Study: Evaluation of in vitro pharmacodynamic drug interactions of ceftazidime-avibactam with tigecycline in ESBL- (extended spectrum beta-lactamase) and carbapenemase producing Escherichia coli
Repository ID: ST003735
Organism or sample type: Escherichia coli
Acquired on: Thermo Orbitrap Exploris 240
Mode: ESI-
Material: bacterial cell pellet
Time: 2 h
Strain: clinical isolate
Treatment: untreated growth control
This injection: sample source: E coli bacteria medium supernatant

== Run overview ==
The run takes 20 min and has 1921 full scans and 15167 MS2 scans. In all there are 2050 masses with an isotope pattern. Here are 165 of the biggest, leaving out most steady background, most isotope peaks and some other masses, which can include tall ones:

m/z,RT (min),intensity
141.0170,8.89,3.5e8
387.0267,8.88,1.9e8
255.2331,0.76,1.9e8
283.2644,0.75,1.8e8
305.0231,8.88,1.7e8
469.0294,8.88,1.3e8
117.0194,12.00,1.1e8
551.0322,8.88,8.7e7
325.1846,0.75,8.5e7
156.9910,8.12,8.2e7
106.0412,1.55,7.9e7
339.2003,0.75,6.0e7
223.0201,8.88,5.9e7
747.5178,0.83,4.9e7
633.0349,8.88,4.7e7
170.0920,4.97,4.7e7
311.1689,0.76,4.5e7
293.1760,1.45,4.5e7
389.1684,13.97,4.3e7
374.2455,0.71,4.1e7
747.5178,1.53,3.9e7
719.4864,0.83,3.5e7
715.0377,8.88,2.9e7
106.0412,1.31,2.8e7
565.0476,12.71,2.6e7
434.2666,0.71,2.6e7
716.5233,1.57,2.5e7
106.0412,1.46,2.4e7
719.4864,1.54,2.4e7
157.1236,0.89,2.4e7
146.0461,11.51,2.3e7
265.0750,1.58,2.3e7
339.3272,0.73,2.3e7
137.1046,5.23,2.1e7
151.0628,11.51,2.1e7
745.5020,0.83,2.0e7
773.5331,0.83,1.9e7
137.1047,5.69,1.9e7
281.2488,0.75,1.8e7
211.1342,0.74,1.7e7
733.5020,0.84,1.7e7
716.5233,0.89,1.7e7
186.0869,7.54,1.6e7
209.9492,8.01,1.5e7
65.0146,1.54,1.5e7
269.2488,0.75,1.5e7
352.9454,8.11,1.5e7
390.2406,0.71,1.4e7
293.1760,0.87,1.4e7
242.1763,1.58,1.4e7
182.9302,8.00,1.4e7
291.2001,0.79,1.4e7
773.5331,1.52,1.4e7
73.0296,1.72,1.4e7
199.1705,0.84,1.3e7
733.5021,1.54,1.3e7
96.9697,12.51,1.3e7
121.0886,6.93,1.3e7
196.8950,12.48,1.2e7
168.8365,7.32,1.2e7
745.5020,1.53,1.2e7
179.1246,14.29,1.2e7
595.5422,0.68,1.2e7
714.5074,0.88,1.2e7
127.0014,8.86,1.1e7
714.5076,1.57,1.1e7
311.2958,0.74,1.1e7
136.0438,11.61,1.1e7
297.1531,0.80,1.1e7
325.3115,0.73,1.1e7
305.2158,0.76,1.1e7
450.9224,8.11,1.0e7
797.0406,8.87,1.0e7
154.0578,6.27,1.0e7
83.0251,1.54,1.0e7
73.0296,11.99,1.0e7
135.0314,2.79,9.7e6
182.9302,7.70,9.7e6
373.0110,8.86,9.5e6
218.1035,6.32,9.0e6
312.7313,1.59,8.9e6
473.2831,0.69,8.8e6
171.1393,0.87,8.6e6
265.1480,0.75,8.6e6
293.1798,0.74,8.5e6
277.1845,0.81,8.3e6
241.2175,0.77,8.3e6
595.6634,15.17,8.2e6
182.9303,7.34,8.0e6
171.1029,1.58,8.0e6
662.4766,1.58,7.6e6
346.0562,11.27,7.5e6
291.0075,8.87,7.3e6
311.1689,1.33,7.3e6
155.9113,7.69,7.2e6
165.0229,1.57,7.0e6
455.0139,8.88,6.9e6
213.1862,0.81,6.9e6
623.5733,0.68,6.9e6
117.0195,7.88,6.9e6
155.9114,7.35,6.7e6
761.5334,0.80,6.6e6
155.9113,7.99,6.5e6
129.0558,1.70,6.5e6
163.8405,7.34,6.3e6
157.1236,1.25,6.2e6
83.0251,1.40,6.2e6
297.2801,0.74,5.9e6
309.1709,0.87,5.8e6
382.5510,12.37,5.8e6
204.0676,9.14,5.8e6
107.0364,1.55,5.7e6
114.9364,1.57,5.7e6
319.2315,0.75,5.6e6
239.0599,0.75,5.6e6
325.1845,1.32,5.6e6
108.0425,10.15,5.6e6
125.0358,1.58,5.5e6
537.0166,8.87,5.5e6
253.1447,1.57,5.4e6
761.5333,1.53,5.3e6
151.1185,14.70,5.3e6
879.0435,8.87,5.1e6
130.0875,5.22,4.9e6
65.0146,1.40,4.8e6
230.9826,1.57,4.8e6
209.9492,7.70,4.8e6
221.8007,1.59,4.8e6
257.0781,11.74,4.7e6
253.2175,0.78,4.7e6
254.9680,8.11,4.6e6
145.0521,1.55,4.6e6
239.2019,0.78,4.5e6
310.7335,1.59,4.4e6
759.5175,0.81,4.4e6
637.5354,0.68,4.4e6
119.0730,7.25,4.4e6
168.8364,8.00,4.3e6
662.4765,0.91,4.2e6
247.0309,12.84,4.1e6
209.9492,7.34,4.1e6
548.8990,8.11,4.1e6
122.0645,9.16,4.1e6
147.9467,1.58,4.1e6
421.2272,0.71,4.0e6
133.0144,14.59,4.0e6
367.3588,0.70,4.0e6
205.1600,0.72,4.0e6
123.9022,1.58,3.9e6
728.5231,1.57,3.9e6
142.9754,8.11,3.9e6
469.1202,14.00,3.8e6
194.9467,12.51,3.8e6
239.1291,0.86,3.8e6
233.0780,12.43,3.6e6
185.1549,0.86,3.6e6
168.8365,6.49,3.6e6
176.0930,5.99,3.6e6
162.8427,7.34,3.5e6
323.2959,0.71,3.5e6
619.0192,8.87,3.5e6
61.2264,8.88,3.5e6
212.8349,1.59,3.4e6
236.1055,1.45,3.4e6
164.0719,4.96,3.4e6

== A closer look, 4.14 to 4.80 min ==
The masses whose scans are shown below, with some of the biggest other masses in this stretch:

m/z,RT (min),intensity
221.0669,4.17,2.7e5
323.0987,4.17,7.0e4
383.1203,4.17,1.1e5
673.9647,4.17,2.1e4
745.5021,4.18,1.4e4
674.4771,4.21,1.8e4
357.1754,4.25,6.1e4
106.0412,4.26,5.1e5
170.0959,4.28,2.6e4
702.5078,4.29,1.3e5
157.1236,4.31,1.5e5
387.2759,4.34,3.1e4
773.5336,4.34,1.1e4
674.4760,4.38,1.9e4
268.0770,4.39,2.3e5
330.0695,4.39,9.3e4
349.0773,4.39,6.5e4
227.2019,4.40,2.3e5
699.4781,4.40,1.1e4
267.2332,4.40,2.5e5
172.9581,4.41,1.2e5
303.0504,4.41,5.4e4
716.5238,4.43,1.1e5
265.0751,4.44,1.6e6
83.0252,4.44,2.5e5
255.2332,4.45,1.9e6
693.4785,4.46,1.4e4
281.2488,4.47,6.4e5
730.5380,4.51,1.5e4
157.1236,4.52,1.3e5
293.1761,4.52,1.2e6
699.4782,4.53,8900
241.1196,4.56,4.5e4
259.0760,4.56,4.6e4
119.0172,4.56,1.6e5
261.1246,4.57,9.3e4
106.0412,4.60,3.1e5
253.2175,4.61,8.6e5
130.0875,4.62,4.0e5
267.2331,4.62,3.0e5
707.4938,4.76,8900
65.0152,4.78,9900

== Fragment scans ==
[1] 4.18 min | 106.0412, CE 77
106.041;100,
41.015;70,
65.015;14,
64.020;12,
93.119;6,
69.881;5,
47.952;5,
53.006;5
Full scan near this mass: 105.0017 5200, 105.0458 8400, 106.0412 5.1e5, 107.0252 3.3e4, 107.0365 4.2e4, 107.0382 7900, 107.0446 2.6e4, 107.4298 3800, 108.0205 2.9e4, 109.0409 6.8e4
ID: Ion C5H4N3-, likely [M-H]- of C5H5N3; structure open. (p = 0.89).
Possible structures for C5H5N3 [M-H]- (probability): 5-ethynyl-1H-imidazol-2-amine, C#Cc1cnc(N)[nH]1, p=0.11 | CC(CC#N)=NC#N (in silico), p=0.04 | something else, p=0.85
Peaks: 106.041 C5H4N3- (precursor) | 65.015 C3HN2- (C2H3N lost) | 64.020 C4H2N- (CH2N2 lost)

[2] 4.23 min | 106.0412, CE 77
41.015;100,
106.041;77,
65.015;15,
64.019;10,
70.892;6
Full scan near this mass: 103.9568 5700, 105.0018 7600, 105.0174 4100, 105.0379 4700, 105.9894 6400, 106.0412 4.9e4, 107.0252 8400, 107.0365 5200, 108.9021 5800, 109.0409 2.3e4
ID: Ion C5H4N3-, likely [M-H]- of C5H5N3; structure open. (p = 0.90).
Possible structures for C5H5N3 [M-H]- (probability): 5-ethynyl-1H-imidazol-2-amine, C#Cc1cnc(N)[nH]1, p=0.11 | CC(CC#N)=NC#N (in silico), p=0.04 | something else, p=0.85
Peaks: 106.041 C5H4N3- (precursor) | 65.015 C3HN2- (C2H3N lost) | 64.019 C4H2N- (CH2N2 lost)

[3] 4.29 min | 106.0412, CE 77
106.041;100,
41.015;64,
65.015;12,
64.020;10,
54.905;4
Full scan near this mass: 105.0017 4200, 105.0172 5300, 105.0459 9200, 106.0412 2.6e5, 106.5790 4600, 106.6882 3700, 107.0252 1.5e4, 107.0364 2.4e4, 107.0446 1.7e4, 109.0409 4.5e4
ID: Ion C5H4N3-, likely [M-H]- of C5H5N3; structure open. (p = 0.90).
Possible structures for C5H5N3 [M-H]- (probability): 5-ethynyl-1H-imidazol-2-amine, C#Cc1cnc(N)[nH]1, p=0.11 | CC(CC#N)=NC#N (in silico), p=0.04 | something else, p=0.85
Peaks: 106.041 C5H4N3- (precursor) | 65.015 C3HN2- (C2H3N lost) | 64.020 C4H2N- (CH2N2 lost)

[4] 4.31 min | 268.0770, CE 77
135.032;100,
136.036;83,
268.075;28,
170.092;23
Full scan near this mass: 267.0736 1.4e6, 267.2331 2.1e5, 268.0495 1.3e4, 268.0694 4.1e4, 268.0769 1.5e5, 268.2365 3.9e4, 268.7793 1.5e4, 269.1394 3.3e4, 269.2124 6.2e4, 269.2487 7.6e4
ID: Tentatively Inosine, O=c1nc[nH]c2c1ncn2C1OC(CO)C(O)C1O or a related isomer (C10H12N4O5, [M-H]-). What was isolated is the M+1 isotope of that ion. (p = 0.61)

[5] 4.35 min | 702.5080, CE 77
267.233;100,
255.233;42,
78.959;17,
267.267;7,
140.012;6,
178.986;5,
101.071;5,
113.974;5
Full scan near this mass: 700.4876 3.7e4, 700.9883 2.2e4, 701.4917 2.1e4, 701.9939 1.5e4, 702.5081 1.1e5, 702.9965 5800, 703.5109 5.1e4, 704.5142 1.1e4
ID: PE 16:0_17:1, C38H74NO8P, [M-H]-; phosphatidylethanolamine by its class-specific fragments.
Peaks: 267.233 C17H31O2- | 255.233 C16H31O2- | 140.012 C2H7NO4P- | 78.959 O3P-

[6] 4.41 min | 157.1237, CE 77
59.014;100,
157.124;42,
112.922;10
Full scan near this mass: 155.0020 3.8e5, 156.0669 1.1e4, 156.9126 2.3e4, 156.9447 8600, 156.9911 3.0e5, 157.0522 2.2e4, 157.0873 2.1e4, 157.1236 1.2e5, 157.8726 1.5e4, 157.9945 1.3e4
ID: Ion C9H17O2-, likely [M-H]- of C9H18O2; structure open. (p = 0.98).
Possible structures for C9H18O2 [M-H]- (probability): 3-ethyl-3,4-dimethylpentanoic acid, CCC(C)(CC(=O)O)C(C)C, p=0.04 | 3,5,5-trimethyl-hexanoic acid, CC(CC(=O)O)CC(C)(C)C, p=0.04 | Heptyl acetate, CCCCCCCOC(C)=O, p=0.04 | something else, p=0.88
Peaks: 157.124 C9H17O2- (precursor) | 59.014 C2H3O2- (C7H14 lost)

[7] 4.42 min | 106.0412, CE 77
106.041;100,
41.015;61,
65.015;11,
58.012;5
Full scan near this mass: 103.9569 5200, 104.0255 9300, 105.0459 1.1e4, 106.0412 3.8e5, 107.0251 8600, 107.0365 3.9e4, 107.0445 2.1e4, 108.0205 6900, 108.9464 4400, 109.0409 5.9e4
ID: Ion C5H4N3-, likely [M-H]- of C5H5N3; structure open. (p = 0.89).
Peaks: 106.041 C5H4N3- (precursor) | 65.015 C3HN2- (C2H3N lost)

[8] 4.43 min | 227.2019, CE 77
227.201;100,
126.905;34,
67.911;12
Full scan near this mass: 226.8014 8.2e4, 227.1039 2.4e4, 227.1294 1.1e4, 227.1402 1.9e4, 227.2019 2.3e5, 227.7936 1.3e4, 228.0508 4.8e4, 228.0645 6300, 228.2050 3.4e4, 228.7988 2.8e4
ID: Best ion formula, uncertain: C14H27O2-. This scan alone may not settle the call.

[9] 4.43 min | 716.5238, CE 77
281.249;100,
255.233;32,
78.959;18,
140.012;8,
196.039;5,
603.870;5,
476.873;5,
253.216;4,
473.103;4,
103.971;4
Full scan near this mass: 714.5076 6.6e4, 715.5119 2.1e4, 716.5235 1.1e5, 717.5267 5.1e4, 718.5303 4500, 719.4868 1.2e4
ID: Fragments are those of a phosphatidylethanolamine. Mass fits PE 16:0_18:1, C39H76NO8P, as [M-H]-.
Peaks: 281.249 C18H33O2- | 255.233 C16H31O2- | 140.012 C2H7NO4P- | 78.959 O3P-

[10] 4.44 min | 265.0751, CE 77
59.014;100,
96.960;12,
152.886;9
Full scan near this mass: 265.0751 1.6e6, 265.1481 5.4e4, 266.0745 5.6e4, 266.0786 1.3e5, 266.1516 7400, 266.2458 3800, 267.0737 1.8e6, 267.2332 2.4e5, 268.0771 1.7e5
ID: Best ion formula, uncertain: C10H17O6S-. (p = 0.71).
Peaks: 96.960 HO4S- | 59.014 C2H3O2-

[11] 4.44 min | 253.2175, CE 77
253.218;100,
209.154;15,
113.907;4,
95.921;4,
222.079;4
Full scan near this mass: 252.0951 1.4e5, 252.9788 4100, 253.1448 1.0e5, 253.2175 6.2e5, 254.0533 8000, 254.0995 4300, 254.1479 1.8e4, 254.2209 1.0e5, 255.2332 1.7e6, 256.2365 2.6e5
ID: Composition C16H29O2-; not identified further. May be an in-source fragment. (p = 1.00).
Peaks: 253.218 C16H29O2- (precursor) | 209.154 C13H21O2- (C3H8 lost)

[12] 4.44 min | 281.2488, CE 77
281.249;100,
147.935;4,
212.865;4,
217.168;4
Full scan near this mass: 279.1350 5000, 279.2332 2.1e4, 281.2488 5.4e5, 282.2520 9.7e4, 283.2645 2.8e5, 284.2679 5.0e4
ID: Composition C18H33O2-; not identified further.

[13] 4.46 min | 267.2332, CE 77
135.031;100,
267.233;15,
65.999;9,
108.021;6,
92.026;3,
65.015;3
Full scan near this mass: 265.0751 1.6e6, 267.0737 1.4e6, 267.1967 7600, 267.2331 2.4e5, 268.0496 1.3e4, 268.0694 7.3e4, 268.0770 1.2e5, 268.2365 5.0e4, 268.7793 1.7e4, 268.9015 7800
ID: Best ion formula, uncertain: C17H31O2-. Some main peaks are unassigned, so the spectrum may be mixed. The spectrum may be mixed.

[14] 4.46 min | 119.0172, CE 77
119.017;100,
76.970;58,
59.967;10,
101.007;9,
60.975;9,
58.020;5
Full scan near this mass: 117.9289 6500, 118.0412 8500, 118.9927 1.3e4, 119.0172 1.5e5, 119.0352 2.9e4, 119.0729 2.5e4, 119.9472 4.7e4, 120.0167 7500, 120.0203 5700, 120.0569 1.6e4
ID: Best ion formula, uncertain: C4H7O2S-. (p = 0.51). Likely class: Sulfonyls.
Peaks: 119.017 C4H7O2S- (precursor) | 101.007 C4H5OS- (H2O lost) | 76.970 CHO2S- (C3H6 lost) | 60.975 CHOS- (C3H6O lost)

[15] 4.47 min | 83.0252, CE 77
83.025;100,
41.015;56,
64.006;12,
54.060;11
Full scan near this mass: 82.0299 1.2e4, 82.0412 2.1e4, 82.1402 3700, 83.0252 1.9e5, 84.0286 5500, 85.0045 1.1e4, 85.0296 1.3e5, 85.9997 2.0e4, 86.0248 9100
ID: Composition C3H3N2O-; not identified further. (p = 1.00).
Peaks: 83.025 C3H3N2O- (precursor) | 64.006 C3N2-•

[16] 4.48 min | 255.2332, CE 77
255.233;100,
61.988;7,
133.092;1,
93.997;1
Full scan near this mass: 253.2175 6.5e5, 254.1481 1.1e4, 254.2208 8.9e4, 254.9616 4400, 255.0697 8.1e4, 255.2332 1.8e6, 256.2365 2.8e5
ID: Best ion formula, uncertain: C16H31O2-.

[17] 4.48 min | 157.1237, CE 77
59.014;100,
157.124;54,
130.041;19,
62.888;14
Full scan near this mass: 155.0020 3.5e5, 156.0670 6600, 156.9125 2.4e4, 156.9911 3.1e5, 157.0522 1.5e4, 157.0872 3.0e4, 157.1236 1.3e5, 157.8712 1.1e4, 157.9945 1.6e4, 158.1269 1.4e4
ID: Ion C9H17O2-, likely [M-H]- of C9H18O2; structure open. (p = 0.75) The spectrum may be mixed.
Peaks: 157.124 C9H17O2- (precursor) | 59.014 C2H3O2- (C7H14 lost)

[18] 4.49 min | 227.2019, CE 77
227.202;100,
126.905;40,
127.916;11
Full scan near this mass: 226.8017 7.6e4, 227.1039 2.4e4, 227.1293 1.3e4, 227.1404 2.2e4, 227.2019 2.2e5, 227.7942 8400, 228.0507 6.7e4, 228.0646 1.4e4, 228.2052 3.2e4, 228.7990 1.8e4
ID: Composition C14H27O2-; not identified further. This scan alone may not settle the call.

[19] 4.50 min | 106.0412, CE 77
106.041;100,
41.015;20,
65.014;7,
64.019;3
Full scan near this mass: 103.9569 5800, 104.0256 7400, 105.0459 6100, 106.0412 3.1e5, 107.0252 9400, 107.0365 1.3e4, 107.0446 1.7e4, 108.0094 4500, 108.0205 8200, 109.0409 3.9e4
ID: Ion C5H4N3-, likely [M-H]- of C5H5N3; structure open. (p = 0.90).
Possible structures for C5H5N3 [M-H]- (probability): 5-ethynyl-1H-imidazol-2-amine, C#Cc1cnc(N)[nH]1, p=0.11 | CC(CC#N)=NC#N (in silico), p=0.04 | something else, p=0.85
Peaks: 106.041 C5H4N3- (precursor) | 65.014 C3HN2- (C2H3N lost) | 64.019 C4H2N- (CH2N2 lost)

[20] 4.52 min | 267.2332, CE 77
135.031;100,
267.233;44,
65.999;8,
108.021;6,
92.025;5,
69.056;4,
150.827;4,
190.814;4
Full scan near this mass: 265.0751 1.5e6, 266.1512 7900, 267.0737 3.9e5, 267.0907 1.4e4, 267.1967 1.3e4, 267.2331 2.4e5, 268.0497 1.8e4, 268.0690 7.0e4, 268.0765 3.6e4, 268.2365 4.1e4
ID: Best ion formula, uncertain: C17H31O2-. Some main peaks are unassigned, so the spectrum may be mixed. The spectrum may be mixed.

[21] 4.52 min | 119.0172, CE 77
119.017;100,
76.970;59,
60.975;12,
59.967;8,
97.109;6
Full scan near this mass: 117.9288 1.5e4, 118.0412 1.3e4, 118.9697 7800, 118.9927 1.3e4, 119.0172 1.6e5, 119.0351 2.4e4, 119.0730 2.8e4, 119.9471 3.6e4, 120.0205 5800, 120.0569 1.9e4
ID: Best ion formula, uncertain: C4H7O2S-. (p = 0.51). Likely class: Sulfonyls.
Peaks: 119.017 C4H7O2S- (precursor) | 76.970 CHO2S- (C3H6 lost) | 60.975 CHOS- (C3H6O lost)

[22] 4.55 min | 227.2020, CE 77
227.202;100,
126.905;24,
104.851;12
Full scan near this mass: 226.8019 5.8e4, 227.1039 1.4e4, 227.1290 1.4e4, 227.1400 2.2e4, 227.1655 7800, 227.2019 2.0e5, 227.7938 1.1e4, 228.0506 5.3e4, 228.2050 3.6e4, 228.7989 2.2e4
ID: Composition C14H27O2-; not identified further. This scan alone may not settle the call.

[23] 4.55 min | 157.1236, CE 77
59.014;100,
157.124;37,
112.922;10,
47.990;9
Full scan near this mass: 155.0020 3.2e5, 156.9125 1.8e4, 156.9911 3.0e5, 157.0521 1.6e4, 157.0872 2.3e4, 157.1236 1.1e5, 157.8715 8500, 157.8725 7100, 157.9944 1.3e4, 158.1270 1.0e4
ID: Ion C9H17O2-, likely [M-H]- of C9H18O2; structure open. (p = 0.83) The spectrum may be mixed.
Possible structures for C9H18O2 [M-H]- (probability): Heptyl acetate, CCCCCCCOC(C)=O, p=0.30 | something else, p=0.70
Peaks: 157.124 C9H17O2- (precursor) | 59.014 C2H3O2- (C7H14 lost)

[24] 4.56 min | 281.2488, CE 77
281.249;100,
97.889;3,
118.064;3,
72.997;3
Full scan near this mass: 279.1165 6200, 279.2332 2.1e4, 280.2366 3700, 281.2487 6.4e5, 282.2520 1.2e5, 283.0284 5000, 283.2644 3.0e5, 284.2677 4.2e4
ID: Composition C18H33O2-; not identified further.

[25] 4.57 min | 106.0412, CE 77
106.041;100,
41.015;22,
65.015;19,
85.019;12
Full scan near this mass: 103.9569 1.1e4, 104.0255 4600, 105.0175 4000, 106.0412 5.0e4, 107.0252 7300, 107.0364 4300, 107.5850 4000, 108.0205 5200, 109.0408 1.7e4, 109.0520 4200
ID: Ion C5H4N3-, likely [M-H]- of C5H5N3; structure open. (p = 0.90).
Peaks: 106.041 C5H4N3- (precursor) | 65.015 C3HN2- (C2H3N lost)

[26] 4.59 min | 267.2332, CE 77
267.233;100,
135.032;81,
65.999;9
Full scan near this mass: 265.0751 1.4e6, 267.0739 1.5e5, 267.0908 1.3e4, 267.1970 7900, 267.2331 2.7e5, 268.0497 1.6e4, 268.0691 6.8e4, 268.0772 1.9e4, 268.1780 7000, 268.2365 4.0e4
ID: Best ion formula, uncertain: C17H31O2-.

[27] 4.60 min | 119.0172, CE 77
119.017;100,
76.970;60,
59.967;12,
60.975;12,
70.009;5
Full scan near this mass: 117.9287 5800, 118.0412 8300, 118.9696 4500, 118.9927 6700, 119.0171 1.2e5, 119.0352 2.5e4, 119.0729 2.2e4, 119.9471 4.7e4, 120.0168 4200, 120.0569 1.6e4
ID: Best ion formula, uncertain: C4H7O2S-. (p = 0.51). Likely class: Sulfonyls.
Peaks: 119.017 C4H7O2S- (precursor) | 76.970 CHO2S- (C3H6 lost) | 60.975 CHOS- (C3H6O lost)

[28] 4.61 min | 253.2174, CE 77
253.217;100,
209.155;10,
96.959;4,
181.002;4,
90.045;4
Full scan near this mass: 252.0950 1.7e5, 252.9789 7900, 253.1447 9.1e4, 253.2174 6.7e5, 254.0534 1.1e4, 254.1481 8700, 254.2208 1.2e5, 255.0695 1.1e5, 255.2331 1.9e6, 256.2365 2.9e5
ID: Ion C16H29O2-, likely [M-H]- of C16H30O2; structure open.

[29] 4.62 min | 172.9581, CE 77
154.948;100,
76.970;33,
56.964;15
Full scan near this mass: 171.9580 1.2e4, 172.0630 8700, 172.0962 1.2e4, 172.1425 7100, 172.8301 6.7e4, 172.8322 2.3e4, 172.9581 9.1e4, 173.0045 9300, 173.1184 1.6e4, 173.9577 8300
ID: Best ion formula, uncertain: C2H5O5S2-. This scan alone may not settle the call. (p = 0.79) The spectrum may be mixed.
Peaks: 154.948 C2H3O4S2- (H2O lost) | 76.970 CHO2S- (CH4O3S lost)

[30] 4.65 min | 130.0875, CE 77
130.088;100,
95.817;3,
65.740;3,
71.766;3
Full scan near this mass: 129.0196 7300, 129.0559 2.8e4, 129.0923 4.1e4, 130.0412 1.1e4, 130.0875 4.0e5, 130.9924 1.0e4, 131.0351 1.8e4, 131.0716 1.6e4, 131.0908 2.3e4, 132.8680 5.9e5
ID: Composition C6H12NO2-; not identified further. This scan alone may not settle the call.

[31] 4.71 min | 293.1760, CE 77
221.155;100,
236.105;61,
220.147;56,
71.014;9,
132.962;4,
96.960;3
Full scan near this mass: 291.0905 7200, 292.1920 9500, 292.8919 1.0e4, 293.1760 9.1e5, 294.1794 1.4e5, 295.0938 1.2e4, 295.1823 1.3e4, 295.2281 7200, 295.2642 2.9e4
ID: Level 4: C17H25O4-.
Peaks: 236.105 C13H16O4-• | 221.155 C14H21O2- (C3H4O2 lost) | 220.147 C14H20O2-• | 71.014 C3H3O2-

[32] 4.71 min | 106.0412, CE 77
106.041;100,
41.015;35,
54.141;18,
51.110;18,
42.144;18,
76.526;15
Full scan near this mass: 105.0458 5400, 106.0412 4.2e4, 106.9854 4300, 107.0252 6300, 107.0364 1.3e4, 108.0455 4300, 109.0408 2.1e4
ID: Composition C5H4N3-; not identified further. This scan alone may not settle the call.

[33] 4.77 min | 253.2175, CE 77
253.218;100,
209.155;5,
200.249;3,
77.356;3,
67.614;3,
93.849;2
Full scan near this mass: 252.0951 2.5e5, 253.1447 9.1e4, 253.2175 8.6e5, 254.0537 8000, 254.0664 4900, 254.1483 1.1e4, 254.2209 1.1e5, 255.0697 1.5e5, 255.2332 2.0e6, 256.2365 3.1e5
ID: Composition C16H29O2-; not identified further. This scan alone may not settle the call.

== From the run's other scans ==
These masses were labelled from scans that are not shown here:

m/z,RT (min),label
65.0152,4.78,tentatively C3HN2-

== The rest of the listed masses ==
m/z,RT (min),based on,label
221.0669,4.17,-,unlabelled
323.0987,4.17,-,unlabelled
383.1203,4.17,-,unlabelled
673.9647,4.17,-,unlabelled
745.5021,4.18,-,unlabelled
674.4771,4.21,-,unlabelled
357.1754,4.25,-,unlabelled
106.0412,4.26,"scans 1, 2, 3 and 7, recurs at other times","probably C5H5N3 [M-H]- (perhaps background, or a peak's tail)"
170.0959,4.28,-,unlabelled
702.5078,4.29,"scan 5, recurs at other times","PE 16:0_17:1, C38H74NO8P [M-H]- (perhaps background, or a peak's tail)"
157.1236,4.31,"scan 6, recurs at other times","probably C9H18O2 [M-H]- (perhaps background, or a peak's tail)"
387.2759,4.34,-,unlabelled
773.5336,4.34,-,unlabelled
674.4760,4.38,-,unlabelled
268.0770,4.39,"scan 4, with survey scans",probably an isotope peak of 267.0737
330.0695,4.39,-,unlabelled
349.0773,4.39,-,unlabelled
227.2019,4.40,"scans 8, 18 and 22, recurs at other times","tentatively C14H27O2- (perhaps background, or a peak's tail)"
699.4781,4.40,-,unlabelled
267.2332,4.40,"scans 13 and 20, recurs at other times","tentatively C17H31O2- (the spectrum may be mixed) (perhaps background, or a peak's tail)"
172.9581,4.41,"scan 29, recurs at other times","tentatively C2H5O5S2- (the spectrum may be mixed) (perhaps background, or a peak's tail)"
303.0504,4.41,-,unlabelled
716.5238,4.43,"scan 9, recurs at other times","PE 16:0_18:1, C39H76NO8P [M-H]- (perhaps background, or a peak's tail)"
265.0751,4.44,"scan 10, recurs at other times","tentatively C10H17O6S- (perhaps background, or a peak's tail)"
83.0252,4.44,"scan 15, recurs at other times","C3H3N2O- (perhaps background, or a peak's tail)"
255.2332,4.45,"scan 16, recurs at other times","tentatively C16H31O2- (perhaps background, or a peak's tail)"
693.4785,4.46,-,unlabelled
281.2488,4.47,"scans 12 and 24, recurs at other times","probably C18H33O2- (perhaps background, or a peak's tail)"
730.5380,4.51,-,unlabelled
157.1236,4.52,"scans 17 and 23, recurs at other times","probably C9H18O2 [M-H]- (the spectrum may be mixed) (perhaps background, or a peak's tail)"
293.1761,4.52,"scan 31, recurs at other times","C17H25O4- (perhaps background, or a peak's tail)"
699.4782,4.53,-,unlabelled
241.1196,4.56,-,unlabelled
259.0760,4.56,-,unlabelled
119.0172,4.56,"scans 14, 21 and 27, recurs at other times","tentatively C4H7O2S- (perhaps background, or a peak's tail)"
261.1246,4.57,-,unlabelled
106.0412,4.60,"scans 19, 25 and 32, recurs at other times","probably C5H5N3 [M-H]- (perhaps background, or a peak's tail)"
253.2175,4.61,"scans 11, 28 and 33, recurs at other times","probably C16H30O2 [M-H]- (perhaps background, or a peak's tail)"
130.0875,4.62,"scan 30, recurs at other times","probably C6H12NO2- (perhaps background, or a peak's tail)"
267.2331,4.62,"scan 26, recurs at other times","tentatively C17H31O2- (perhaps background, or a peak's tail)"
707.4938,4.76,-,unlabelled